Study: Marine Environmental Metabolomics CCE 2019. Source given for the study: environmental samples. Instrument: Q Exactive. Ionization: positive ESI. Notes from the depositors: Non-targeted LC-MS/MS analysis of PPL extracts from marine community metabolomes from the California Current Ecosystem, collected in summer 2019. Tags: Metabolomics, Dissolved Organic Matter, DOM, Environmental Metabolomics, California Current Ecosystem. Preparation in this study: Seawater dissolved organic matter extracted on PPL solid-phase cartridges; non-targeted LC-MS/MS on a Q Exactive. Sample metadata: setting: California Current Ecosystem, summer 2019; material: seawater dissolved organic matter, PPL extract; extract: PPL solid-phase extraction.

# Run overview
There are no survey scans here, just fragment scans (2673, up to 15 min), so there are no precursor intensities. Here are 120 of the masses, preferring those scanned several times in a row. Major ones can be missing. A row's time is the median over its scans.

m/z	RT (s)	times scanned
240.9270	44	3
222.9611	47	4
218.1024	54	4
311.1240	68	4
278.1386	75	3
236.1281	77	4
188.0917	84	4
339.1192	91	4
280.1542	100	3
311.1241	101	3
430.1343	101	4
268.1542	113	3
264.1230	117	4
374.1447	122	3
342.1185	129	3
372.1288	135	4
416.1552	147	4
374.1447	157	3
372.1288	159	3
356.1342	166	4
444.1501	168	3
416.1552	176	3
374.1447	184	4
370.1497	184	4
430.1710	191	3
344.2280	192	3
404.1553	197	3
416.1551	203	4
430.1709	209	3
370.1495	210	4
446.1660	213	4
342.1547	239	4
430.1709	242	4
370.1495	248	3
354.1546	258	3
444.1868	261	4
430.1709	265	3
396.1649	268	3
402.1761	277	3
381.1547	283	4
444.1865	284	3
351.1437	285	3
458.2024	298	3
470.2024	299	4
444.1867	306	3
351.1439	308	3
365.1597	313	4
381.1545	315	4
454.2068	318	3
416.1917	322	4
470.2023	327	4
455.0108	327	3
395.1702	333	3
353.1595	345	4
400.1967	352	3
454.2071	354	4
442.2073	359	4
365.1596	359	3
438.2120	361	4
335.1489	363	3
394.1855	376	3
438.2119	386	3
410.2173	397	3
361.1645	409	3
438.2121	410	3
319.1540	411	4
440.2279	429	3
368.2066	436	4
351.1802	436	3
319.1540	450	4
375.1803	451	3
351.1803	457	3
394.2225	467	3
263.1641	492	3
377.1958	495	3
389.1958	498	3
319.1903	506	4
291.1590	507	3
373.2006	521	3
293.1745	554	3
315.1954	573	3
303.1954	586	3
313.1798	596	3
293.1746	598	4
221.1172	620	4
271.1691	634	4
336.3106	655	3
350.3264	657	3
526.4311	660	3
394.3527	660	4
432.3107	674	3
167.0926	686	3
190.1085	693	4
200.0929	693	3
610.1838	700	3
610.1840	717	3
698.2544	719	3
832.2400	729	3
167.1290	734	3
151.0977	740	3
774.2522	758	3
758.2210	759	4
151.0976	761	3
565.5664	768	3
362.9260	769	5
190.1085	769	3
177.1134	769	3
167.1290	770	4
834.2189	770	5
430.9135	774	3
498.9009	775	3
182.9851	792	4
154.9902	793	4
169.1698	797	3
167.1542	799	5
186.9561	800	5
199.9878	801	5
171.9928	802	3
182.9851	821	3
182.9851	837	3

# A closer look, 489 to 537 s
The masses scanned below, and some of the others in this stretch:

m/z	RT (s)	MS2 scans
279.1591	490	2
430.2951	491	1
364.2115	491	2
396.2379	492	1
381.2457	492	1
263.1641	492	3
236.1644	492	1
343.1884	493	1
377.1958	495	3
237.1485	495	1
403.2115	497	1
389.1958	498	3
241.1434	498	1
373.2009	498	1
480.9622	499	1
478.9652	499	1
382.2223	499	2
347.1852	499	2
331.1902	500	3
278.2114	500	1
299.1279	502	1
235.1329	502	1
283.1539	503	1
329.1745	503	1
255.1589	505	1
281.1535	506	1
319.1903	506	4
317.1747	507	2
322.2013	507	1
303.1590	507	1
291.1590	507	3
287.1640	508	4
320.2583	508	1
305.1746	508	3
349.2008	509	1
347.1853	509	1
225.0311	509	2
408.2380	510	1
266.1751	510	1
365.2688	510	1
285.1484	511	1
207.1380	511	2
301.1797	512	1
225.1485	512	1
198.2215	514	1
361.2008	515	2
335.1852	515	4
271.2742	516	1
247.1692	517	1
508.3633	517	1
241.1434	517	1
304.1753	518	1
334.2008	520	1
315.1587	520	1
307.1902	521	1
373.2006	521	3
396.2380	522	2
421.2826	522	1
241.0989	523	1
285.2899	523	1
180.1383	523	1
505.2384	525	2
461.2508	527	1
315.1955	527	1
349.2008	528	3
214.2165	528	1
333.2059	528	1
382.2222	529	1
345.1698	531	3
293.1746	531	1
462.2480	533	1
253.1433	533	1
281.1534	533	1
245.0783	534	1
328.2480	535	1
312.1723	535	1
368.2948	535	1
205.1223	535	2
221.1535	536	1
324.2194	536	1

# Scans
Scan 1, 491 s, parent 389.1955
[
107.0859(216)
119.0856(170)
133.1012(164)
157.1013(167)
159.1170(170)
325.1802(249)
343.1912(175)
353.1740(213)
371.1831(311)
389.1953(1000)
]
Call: Ion C22H29O6+, likely [M+H]+ of C22H28O6; structure open. Estimated probability 0.76.
Annotated peaks:
m/z 389.1953 precursor
m/z 343.1912 C21H27O4+ (CH2O2 lost)
m/z 325.1802 C21H25O3+ (CH2O2 + H2O lost)
m/z 159.1170 C12H15+
m/z 119.0856 C9H11+
m/z 107.0859 C8H11+

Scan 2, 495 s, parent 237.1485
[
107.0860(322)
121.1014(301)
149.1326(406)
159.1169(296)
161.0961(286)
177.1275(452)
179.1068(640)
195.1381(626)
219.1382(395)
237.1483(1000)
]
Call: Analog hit: Dihydroartemisinin | CC1CCC2C(C)C(O)OC3OC4(C)CCC1C32OO4 | [M+H-2H2O]+ | delta -12.0000 | -C. Ion formula C14H21O3+. The formula is firmer than the structure.
Annotated peaks:
m/z 237.1483 precursor
m/z 219.1382 C14H19O2+ (H2O lost)
m/z 179.1068 C11H15O2+ (C3H6O lost)
m/z 177.1275 C12H17O+ (C2H4O2 lost)
m/z 161.0961 C11H13O+ (C3H8O2 lost)
m/z 159.1169 C12H15+ (C2H6O3 lost)
m/z 149.1326 C11H17+ (C3H4O3 lost)
m/z 121.1014 C9H13+ (C5H8O3 lost)
m/z 107.0860 C8H11+ (C6H10O3 lost)

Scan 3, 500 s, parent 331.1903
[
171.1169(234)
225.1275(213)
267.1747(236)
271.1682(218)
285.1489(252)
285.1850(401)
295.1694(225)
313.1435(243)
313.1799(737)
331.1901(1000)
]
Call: Ion formula C20H27O4+; adduct and structure open. Estimated probability 1.00.
Annotated peaks:
m/z 331.1901 precursor
m/z 313.1799 C20H25O3+ (H2O lost)
m/z 295.1694 C20H23O2+ (2 H2O lost)
m/z 285.1850 C19H25O2+ (CH2O2 lost)
m/z 285.1489 C18H21O3+ (C2H6O lost)
m/z 267.1747 C19H23O+ (CH2O2 + H2O lost)
m/z 225.1275 C16H17O+ (C4H10O3 lost)
m/z 171.1169 C13H15+ (C7H12O4 lost)

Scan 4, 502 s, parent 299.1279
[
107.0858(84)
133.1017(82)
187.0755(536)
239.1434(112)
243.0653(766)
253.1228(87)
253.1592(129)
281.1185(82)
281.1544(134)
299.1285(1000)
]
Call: Ion formula C18H19O4+; adduct and structure open. Estimated probability 1.00.
Annotated peaks:
m/z 299.1285 precursor
m/z 281.1185 C18H17O3+ (H2O lost)
m/z 253.1228 C17H17O2+ (CH2O2 lost)
m/z 243.0653 C14H11O4+ (C4H8 lost)
m/z 187.0755 C12H11O2+ (C6H8O2 lost)
m/z 107.0858 C8H11+ (C10H8O4 lost)

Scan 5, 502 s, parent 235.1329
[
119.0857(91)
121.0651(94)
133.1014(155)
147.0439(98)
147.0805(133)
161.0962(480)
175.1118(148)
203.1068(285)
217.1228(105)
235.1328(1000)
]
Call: Ion formula C14H19O3+; adduct and structure open. Estimated probability 1.00.
Annotated peaks:
m/z 235.1328 precursor
m/z 217.1228 C14H17O2+ (H2O lost)
m/z 203.1068 C13H15O2+ (CH4O lost)
m/z 175.1118 C12H15O+ (C2H4O2 lost)
m/z 161.0962 C11H13O+ (C3H6O2 lost)
m/z 147.0805 C10H11O+ (C4H8O2 lost)
m/z 147.0439 C9H7O2+ (C5H12O lost)
m/z 121.0651 C8H9O+ (C6H10O2 lost)
m/z 119.0857 C9H11+ (C5H8O3 lost)

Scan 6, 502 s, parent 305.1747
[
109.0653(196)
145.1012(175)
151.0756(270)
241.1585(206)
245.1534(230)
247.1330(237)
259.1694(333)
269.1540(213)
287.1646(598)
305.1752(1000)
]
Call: Ion formula C18H25O4+; adduct and structure open. Estimated probability 1.00.
Annotated peaks:
m/z 305.1752 precursor
m/z 287.1646 C18H23O3+ (H2O lost)
m/z 269.1540 C18H21O2+ (2 H2O lost)
m/z 259.1694 C17H23O2+ (CH2O2 lost)
m/z 247.1330 C15H19O3+ (C3H6O lost)
m/z 245.1534 C16H21O2+ (C2H4O2 lost)
m/z 241.1585 C17H21O+ (CH2O2 + H2O lost)
m/z 151.0756 C9H11O2+ (C9H14O2 lost)
m/z 109.0653 C7H9O+ (C11H16O3 lost)

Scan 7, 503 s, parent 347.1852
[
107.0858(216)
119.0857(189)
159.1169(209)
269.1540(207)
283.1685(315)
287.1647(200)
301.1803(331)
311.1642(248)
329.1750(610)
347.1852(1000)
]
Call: Ion formula C20H27O5+; adduct and structure open. Estimated probability 1.00.
Annotated peaks:
m/z 347.1852 precursor
m/z 329.1750 C20H25O4+ (H2O lost)
m/z 301.1803 C19H25O3+ (CH2O2 lost)
m/z 287.1647 C18H23O3+ (C2H4O2 lost)
m/z 269.1540 C18H21O2+ (C2H6O3 lost)
m/z 159.1169 C12H15+ (C8H12O5 lost)
m/z 119.0857 C9H11+
m/z 107.0858 C8H11+

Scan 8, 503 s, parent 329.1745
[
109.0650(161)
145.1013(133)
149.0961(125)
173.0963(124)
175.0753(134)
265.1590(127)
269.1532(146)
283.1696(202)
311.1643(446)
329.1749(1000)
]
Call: Ion formula C20H25O4+; adduct and structure open. Estimated probability 1.00.
Annotated peaks:
m/z 329.1749 precursor
m/z 311.1643 C20H23O3+ (H2O lost)
m/z 283.1696 C19H23O2+ (CH2O2 lost)
m/z 265.1590 C19H21O+ (CH2O2 + H2O lost)
m/z 175.0753 C11H11O2+ (C9H14O2 lost)
m/z 173.0963 C12H13O+ (C8H12O3 lost)
m/z 149.0961 C10H13O+ (C10H12O3 lost)
m/z 109.0650 C7H9O+

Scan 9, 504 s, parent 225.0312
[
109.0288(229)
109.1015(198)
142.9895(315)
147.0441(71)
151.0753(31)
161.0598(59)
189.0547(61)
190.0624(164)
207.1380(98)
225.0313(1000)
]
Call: Ion C11H10ClO3+, likely [M+H]+ of C11H9ClO3; structure open. Estimated probability 0.95.
Annotated peaks:
m/z 225.0313 precursor
m/z 190.0624 C11H10O3+•
m/z 189.0547 C11H9O3+ (HCl lost)
m/z 161.0598 C10H9O2+ (CHClO lost)
m/z 147.0441 C9H7O2+ (C2H3ClO lost)
m/z 142.9895 C6H4ClO2+ (C5H6O lost)
m/z 109.0288 C6H5O2+ (C5H5ClO lost)

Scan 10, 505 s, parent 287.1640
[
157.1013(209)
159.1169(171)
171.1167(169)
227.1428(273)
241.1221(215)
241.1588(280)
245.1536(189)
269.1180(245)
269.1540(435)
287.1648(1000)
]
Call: Ion formula C18H23O3+; adduct and structure open. Estimated probability 1.00.
Annotated peaks:
m/z 287.1648 precursor
m/z 269.1540 C18H21O2+ (H2O lost)
m/z 245.1536 C16H21O2+ (C2H2O lost)
m/z 241.1588 C17H21O+ (CH2O2 lost)
m/z 227.1428 C16H19O+ (C2H4O2 lost)
m/z 171.1167 C13H15+ (C5H8O3 lost)
m/z 159.1169 C12H15+ (C6H8O3 lost)

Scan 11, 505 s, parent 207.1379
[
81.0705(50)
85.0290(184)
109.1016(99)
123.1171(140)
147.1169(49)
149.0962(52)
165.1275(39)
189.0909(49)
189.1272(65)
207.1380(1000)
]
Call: Ion formula C13H19O2+; adduct and structure open. Estimated probability 0.99.
Annotated peaks:
m/z 207.1380 precursor
m/z 189.1272 C13H17O+ (H2O lost)
m/z 165.1275 C11H17O+ (C2H2O lost)
m/z 149.0962 C10H13O+ (C3H6O lost)
m/z 147.1169 C11H15+ (C2H4O2 lost)
m/z 123.1171 C9H15+ (C4H4O2 lost)
m/z 109.1016 C8H13+ (C5H6O2 lost)
m/z 85.0290 C4H5O2+ (C9H14 lost)
m/z 81.0705 C6H9+ (C7H10O2 lost)

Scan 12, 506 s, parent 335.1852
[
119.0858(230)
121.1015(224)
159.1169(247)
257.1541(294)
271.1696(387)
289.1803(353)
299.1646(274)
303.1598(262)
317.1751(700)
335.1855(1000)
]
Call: Ion formula C19H27O5+; adduct and structure open. Estimated probability 1.00.
Annotated peaks:
m/z 335.1855 precursor
m/z 317.1751 C19H25O4+ (H2O lost)
m/z 303.1598 C18H23O4+ (CH4O lost)
m/z 299.1646 C19H23O3+ (2 H2O lost)
m/z 289.1803 C18H25O3+ (CH2O2 lost)
m/z 271.1696 C18H23O2+ (CH2O2 + H2O lost)
m/z 257.1541 C17H21O2+ (C2H6O3 lost)
m/z 159.1169 C12H15+ (C7H12O5 lost)
m/z 121.1015 C9H13+
m/z 119.0858 C9H11+

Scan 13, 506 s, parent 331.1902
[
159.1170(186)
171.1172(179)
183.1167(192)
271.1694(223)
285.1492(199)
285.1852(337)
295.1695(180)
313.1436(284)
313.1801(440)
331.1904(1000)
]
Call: Ion formula C20H27O4+; adduct and structure open. Estimated probability 1.00.
Annotated peaks:
m/z 331.1904 precursor
m/z 313.1801 C20H25O3+ (H2O lost)
m/z 295.1695 C20H23O2+ (2 H2O lost)
m/z 285.1852 C19H25O2+ (CH2O2 lost)
m/z 285.1492 C18H21O3+ (C2H6O lost)
m/z 271.1694 C18H23O2+ (C2H4O2 lost)
m/z 183.1167 C14H15+ (C6H12O4 lost)
m/z 171.1172 C13H15+ (C7H12O4 lost)
m/z 159.1170 C12H15+ (C8H12O4 lost)

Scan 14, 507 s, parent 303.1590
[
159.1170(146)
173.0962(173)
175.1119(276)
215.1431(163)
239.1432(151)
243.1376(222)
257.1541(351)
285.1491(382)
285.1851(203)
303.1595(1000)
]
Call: Ion formula C18H23O4+; adduct and structure open. Estimated probability 1.00.
Annotated peaks:
m/z 303.1595 precursor
m/z 285.1491 C18H21O3+ (H2O lost)
m/z 257.1541 C17H21O2+ (CH2O2 lost)
m/z 239.1432 C17H19O+ (CH2O2 + H2O lost)
m/z 215.1431 C15H19O+ (C3H4O3 lost)
m/z 175.1119 C12H15O+ (C6H8O3 lost)
m/z 173.0962 C12H13O+ (C6H10O3 lost)
m/z 159.1170 C12H15+ (C6H8O4 lost)

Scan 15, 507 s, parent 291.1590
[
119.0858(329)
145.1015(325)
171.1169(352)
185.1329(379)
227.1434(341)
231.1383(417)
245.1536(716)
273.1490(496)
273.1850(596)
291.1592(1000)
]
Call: Ion formula C17H23O4+; adduct and structure open. Estimated probability 1.00.
Annotated peaks:
m/z 291.1592 precursor
m/z 273.1490 C17H21O3+ (H2O lost)
m/z 245.1536 C16H21O2+ (CH2O2 lost)
m/z 231.1383 C15H19O2+ (C2H4O2 lost)
m/z 227.1434 C16H19O+ (CH2O2 + H2O lost)
m/z 185.1329 C14H17+ (C3H6O4 lost)
m/z 171.1169 C13H15+ (C4H8O4 lost)
m/z 119.0858 C9H11+ (C8H12O4 lost)

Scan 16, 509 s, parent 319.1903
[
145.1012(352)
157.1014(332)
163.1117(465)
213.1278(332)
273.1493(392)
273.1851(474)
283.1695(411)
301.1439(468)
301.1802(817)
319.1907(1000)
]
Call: Ion formula C19H27O4+; adduct and structure open. Estimated probability 1.00.
Annotated peaks:
m/z 319.1907 precursor
m/z 301.1802 C19H25O3+ (H2O lost)
m/z 283.1695 C19H23O2+ (2 H2O lost)
m/z 273.1851 C18H25O2+ (CH2O2 lost)
m/z 273.1493 C17H21O3+ (C2H6O lost)
m/z 213.1278 C15H17O+ (C4H10O3 lost)
m/z 163.1117 C11H15O+ (C8H12O3 lost)

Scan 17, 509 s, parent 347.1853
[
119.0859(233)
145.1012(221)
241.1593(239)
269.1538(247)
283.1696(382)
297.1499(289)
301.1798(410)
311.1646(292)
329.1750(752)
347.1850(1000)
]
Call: Ion formula C20H27O5+; adduct and structure open. Estimated probability 1.00.
Annotated peaks:
m/z 347.1850 precursor
m/z 329.1750 C20H25O4+ (H2O lost)
m/z 311.1646 C20H23O3+ (2 H2O lost)
m/z 301.1798 C19H25O3+ (CH2O2 lost)
m/z 297.1499 C19H21O3+
m/z 283.1696 C19H23O2+ (CH2O2 + H2O lost)
m/z 269.1538 C18H21O2+ (C2H6O3 lost)
m/z 241.1593 C17H21O+ (C3H6O4 lost)
m/z 119.0859 C9H11+

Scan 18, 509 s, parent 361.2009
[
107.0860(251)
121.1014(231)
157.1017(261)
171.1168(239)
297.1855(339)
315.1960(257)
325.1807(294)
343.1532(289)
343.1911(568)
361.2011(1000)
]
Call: Ion formula C21H29O5+; adduct and structure open. Estimated probability 1.00.
Annotated peaks:
m/z 361.2011 precursor
m/z 343.1911 C21H27O4+ (H2O lost)
m/z 325.1807 C21H25O3+ (2 H2O lost)
m/z 315.1960 C20H27O3+ (CH2O2 lost)
m/z 297.1855 C20H25O2+ (CH2O2 + H2O lost)
m/z 171.1168 C13H15+ (C8H14O5 lost)
m/z 121.1014 C9H13+
m/z 107.0860 C8H11+

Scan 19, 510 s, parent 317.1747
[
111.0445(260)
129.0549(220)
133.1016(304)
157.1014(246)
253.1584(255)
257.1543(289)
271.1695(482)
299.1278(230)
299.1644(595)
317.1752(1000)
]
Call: Ion formula C19H25O4+; adduct and structure open. Estimated probability 1.00.
Annotated peaks:
m/z 317.1752 precursor
m/z 299.1644 C19H23O3+ (H2O lost)
m/z 271.1695 C18H23O2+ (CH2O2 lost)
m/z 257.1543 C17H21O2+ (C2H4O2 lost)
m/z 129.0549 C6H9O3+ (C13H16O lost)
m/z 111.0445 C6H7O2+

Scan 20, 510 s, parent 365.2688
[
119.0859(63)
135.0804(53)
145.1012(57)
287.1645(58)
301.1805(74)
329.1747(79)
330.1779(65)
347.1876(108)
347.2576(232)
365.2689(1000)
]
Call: Ion formula C22H37O4+; adduct and structure open. Estimated probability 0.98.
Annotated peaks:
m/z 365.2689 precursor
m/z 135.0804 C9H11O+
m/z 119.0859 C9H11+
Ranked candidates for C22H38O5 [M+H-H2O]+:
misoprostol, CCCCC(C)(O)CC=CC1C(O)CC(=O)C1CCCCCCC(=O)OC (16%)
none of these (84%)

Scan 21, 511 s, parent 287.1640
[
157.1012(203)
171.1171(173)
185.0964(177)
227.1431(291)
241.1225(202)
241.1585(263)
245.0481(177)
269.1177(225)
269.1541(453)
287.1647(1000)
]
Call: Ion formula C18H23O3+; adduct and structure open. Estimated probability 1.00.
Annotated peaks:
m/z 287.1647 precursor
m/z 269.1541 C18H21O2+ (H2O lost)
m/z 241.1585 C17H21O+ (CH2O2 lost)
m/z 241.1225 C16H17O2+ (C2H6O lost)
m/z 227.1431 C16H19O+ (C2H4O2 lost)
m/z 185.0964 C13H13O+ (C5H10O2 lost)
m/z 171.1171 C13H15+ (C5H8O3 lost)

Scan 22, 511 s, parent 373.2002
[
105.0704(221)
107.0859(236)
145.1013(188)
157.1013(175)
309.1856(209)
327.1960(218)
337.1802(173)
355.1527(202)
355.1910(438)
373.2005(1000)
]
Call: Ion formula C22H29O5+; adduct and structure open. Estimated probability 0.96.
Annotated peaks:
m/z 373.2005 precursor
m/z 355.1910 C22H27O4+ (H2O lost)
m/z 337.1802 C22H25O3+ (2 H2O lost)
m/z 327.1960 C21H27O3+ (CH2O2 lost)
m/z 309.1856 C21H25O2+ (CH2O2 + H2O lost)
m/z 107.0859 C8H11+
m/z 105.0704 C8H9+

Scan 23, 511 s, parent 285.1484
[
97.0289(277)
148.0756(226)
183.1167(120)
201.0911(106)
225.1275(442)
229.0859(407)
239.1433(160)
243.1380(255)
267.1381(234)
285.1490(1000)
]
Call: Ion formula C18H21O3+; adduct and structure open. Estimated probability 1.00.
Annotated peaks:
m/z 285.1490 precursor
m/z 267.1381 C18H19O2+ (H2O lost)
m/z 243.1380 C16H19O2+ (C2H2O lost)
m/z 239.1433 C17H19O+ (CH2O2 lost)
m/z 229.0859 C14H13O3+ (C4H8 lost)
m/z 225.1275 C16H17O+ (C2H4O2 lost)
m/z 201.0911 C13H13O2+ (C5H8O lost)
m/z 183.1167 C14H15+ (C4H6O3 lost)
m/z 97.0289 C5H5O2+ (C13H16O lost)

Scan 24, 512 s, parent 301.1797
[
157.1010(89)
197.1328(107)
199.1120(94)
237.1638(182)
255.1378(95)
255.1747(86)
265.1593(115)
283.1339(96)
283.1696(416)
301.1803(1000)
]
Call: Ion formula C19H25O3+; adduct and structure open. Estimated probability 1.00.
Annotated peaks:
m/z 301.1803 precursor
m/z 283.1696 C19H23O2+ (H2O lost)
m/z 265.1593 C19H21O+ (2 H2O lost)
m/z 255.1747 C18H23O+ (CH2O2 lost)
m/z 237.1638 C18H21+ (CH2O2 + H2O lost)
m/z 199.1120 C14H15O+ (C5H10O2 lost)
m/z 197.1328 C15H17+ (C4H8O3 lost)

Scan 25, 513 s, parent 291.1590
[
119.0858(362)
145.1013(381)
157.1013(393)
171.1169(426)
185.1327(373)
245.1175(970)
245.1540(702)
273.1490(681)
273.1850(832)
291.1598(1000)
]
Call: Ion formula C17H23O4+; adduct and structure open. Estimated probability 1.00.
Annotated peaks:
m/z 291.1598 precursor
m/z 273.1490 C17H21O3+ (H2O lost)
m/z 245.1540 C16H21O2+ (CH2O2 lost)
m/z 245.1175 C15H17O3+ (C2H6O lost)
m/z 185.1327 C14H17+ (C3H6O4 lost)
m/z 171.1169 C13H15+ (C4H8O4 lost)
m/z 119.0858 C9H11+ (C8H12O4 lost)

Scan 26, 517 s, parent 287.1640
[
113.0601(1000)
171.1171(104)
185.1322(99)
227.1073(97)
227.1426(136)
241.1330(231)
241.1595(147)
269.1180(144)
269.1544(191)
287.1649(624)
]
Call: Ion formula C18H23O3+; adduct and structure open. Estimated probability 0.99.
Annotated peaks:
m/z 287.1649 precursor
m/z 269.1544 C18H21O2+ (H2O lost)
m/z 241.1595 C17H21O+ (CH2O2 lost)
m/z 227.1073 C15H15O2+ (C3H8O lost)
m/z 185.1322 C14H17+ (C4H6O3 lost)
m/z 171.1171 C13H15+ (C5H8O3 lost)
m/z 113.0601 C6H9O2+ (C12H14O lost)

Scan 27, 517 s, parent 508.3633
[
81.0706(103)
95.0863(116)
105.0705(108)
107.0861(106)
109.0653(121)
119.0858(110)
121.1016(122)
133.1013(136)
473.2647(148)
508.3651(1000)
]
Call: Ion formula C29H50NO6+; adduct and structure open. This scan alone may not settle the call. Estimated probability 0.92.
Annotated peaks:
m/z 508.3651 precursor
m/z 121.1016 C9H13+
m/z 119.0858 C9H11+
m/z 109.0653 C7H9O+
m/z 107.0861 C8H11+
m/z 105.0705 C8H9+
m/z 95.0863 C7H11+
m/z 81.0706 C6H9+

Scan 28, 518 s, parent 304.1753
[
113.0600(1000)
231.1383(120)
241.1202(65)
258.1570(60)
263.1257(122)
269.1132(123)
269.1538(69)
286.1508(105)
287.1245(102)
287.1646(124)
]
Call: Tentative composition C14H26NO6+. Estimated probability 0.57.
Annotated peaks:
m/z 113.0600 C6H9O2+ (C8H17NO4 lost)

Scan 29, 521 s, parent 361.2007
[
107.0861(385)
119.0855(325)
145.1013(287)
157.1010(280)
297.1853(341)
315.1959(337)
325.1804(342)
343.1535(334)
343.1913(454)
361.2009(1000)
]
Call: Ion formula C21H29O5+; adduct and structure open. Estimated probability 1.00.
Annotated peaks:
m/z 361.2009 precursor
m/z 343.1913 C21H27O4+ (H2O lost)
m/z 325.1804 C21H25O3+ (2 H2O lost)
m/z 315.1959 C20H27O3+ (CH2O2 lost)
m/z 297.1853 C20H25O2+ (CH2O2 + H2O lost)
m/z 119.0855 C9H11+
m/z 107.0861 C8H11+

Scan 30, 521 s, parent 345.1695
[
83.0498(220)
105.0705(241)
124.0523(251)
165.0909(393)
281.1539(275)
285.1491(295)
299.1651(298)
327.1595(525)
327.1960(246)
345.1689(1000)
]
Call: Ion formula C20H25O5+; adduct and structure open. Estimated probability 1.00.
Annotated peaks:
m/z 345.1689 precursor
m/z 327.1595 C20H23O4+ (H2O lost)
m/z 299.1651 C19H23O3+ (CH2O2 lost)
m/z 285.1491 C18H21O3+ (C2H4O2 lost)
m/z 281.1539 C19H21O2+ (CH2O2 + H2O lost)
m/z 165.0909 C10H13O2+ (C10H12O3 lost)
m/z 124.0523 C7H8O2+•
m/z 105.0705 C8H9+
m/z 83.0498 C5H7O+

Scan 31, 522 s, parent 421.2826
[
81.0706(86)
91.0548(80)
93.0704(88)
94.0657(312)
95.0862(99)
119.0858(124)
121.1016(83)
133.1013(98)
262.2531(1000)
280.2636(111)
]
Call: Ion C20H42N2O5P+, likely [M+H]+ of C20H41N2O5P; structure open. Estimated probability 0.93. Likely class: Organic phosphoric acids and derivatives.
Annotated peaks:
m/z 280.2636 C18H34NO+ (C2H8NO4P lost)
m/z 262.2531 C18H32N+
m/z 121.1016 C9H13+
m/z 119.0858 C9H11+
m/z 95.0862 C7H11+
m/z 94.0657 C6H8N+
m/z 93.0704 C7H9+
m/z 91.0548 C7H7+
m/z 81.0706 C6H9+
Ranked candidates for C20H41N2O5P [M+H]+:
CCCCCCCCCC=CCCC=CC(O)C(N)COP(=O)(O)OCCN (in silico) (16%)
none of these (84%)

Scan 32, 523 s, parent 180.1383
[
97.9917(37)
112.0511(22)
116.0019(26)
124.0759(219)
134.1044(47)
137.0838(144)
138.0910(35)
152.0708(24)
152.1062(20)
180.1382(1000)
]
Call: Ion formula C11H18NO+; adduct and structure open. This scan alone may not settle the call. Estimated probability 0.98.
Annotated peaks:
m/z 180.1382 precursor
m/z 138.0910 C8H12NO+ (C3H6 lost)
m/z 137.0838 C8H11NO+•
m/z 124.0759 C7H10NO+ (C4H8 lost)

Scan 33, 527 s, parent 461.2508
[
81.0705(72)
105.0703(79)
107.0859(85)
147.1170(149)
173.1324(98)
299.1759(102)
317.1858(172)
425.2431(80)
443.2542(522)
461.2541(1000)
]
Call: By mass alone: 147.1170 C11H15+, 107.0859 C8H11+, 105.0703 C8H9+, 81.0705 C6H9+.

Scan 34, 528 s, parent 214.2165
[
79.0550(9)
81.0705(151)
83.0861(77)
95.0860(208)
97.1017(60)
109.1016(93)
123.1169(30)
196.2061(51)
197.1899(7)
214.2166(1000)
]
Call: Ion C13H28NO+, likely [M+H]+ of C13H27NO; structure open. Estimated probability 0.98.
Annotated peaks:
m/z 214.2166 precursor
m/z 196.2061 C13H26N+ (H2O lost)
m/z 109.1016 C8H13+
m/z 97.1017 C7H13+ (C6H15NO lost)
m/z 95.0860 C7H11+
m/z 83.0861 C6H11+ (C7H17NO lost)
m/z 81.0705 C6H9+
m/z 79.0550 C6H7+
Ranked candidates for C13H27NO [M+H]+:
2-aminotridec-4-en-1-ol, CCCCCCCCC=CCC(N)CO (23%)
13-aminotridecan-2-one, CC(=O)CCCCCCCCCCCN (13%)
11-(oxiran-2-yl)undecan-1-amine, NCCCCCCCCCCCC1CO1 (8%)
none of these (56%)

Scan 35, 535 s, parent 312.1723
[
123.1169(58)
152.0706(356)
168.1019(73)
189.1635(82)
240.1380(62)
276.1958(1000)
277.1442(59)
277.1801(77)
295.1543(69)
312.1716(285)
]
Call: Mass differences fit HCl to 276.1958. By mass alone: 152.0706 C8H10NO2+, 123.1169 C9H15+.

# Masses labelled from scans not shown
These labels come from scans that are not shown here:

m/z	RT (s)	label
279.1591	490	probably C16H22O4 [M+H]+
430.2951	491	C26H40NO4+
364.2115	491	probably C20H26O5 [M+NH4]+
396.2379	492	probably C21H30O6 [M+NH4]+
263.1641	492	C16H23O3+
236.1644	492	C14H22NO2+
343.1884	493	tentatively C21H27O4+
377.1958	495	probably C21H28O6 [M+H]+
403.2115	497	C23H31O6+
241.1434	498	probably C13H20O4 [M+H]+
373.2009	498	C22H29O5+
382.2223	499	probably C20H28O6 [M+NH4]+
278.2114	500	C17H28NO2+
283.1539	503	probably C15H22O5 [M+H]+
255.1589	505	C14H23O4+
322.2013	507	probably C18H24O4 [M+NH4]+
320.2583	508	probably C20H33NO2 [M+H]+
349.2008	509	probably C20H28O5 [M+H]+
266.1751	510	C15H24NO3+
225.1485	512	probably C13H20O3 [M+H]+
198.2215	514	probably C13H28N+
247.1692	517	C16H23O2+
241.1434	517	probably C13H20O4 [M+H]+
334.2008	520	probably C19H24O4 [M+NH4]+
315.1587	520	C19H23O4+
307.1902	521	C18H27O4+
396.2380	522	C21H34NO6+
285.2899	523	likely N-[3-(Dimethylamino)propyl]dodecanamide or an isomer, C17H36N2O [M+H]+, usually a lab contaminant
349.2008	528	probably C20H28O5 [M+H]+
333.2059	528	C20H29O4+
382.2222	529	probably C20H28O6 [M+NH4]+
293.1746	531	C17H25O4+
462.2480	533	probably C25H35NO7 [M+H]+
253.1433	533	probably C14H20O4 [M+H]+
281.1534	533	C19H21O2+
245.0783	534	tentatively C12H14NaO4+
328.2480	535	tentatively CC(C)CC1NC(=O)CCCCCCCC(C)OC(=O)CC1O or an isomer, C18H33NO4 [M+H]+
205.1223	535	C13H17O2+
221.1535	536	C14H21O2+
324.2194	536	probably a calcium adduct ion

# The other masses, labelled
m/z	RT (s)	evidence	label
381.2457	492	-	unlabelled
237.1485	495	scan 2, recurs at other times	C14H21O3+ (perhaps background, or a peak's tail)
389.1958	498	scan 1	probably C22H28O6 [M+H]+
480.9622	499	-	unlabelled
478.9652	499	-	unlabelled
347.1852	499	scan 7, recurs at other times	C20H27O5+ (perhaps background, or a peak's tail)
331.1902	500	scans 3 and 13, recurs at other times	C20H27O4+ (perhaps background, or a peak's tail)
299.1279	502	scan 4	C18H19O4+
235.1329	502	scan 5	C14H19O3+
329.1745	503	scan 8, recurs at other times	C20H25O4+ (perhaps background, or a peak's tail)
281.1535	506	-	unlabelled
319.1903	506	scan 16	C19H27O4+
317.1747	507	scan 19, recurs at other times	C19H25O4+ (perhaps background, or a peak's tail)
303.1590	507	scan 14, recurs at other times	C18H23O4+ (perhaps background, or a peak's tail)
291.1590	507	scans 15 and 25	C17H23O4+
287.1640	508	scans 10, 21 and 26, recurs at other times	C18H23O3+ (perhaps background, or a peak's tail)
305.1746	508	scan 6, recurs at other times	C18H25O4+ (perhaps background, or a peak's tail)
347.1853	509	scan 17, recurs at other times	C20H27O5+ (perhaps background, or a peak's tail)
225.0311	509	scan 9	probably C11H9ClO3 [M+H]+
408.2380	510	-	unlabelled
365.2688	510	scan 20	C22H37O4+
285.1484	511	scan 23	C18H21O3+
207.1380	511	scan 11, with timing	probably [M+H-H2O]+ of the molecule that gives 225.1485 (C13H20O3)
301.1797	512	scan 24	C19H25O3+
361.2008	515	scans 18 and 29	C21H29O5+
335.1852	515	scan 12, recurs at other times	C19H27O5+ (perhaps background, or a peak's tail)
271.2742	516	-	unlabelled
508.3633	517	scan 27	probably C29H50NO6+
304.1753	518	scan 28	tentatively C14H26NO6+
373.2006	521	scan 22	C22H29O5+
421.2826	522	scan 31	probably C20H41N2O5P [M+H]+
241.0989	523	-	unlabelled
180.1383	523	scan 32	probably C11H18NO+
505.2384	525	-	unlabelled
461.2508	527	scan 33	unlabelled
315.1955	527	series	probably a PEG-type polymer or detergent, in a series with steps of C2H4O
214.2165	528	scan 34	probably C13H27NO [M+H]+
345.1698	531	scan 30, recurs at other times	C20H25O5+ (perhaps background, or a peak's tail)
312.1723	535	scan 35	unlabelled
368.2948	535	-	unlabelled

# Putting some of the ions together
- At 512 s, 2 masses probably come from one molecule, C13H20O3: 225.1485 [M+H]+ and 207.1380 [M+H-H2O]+.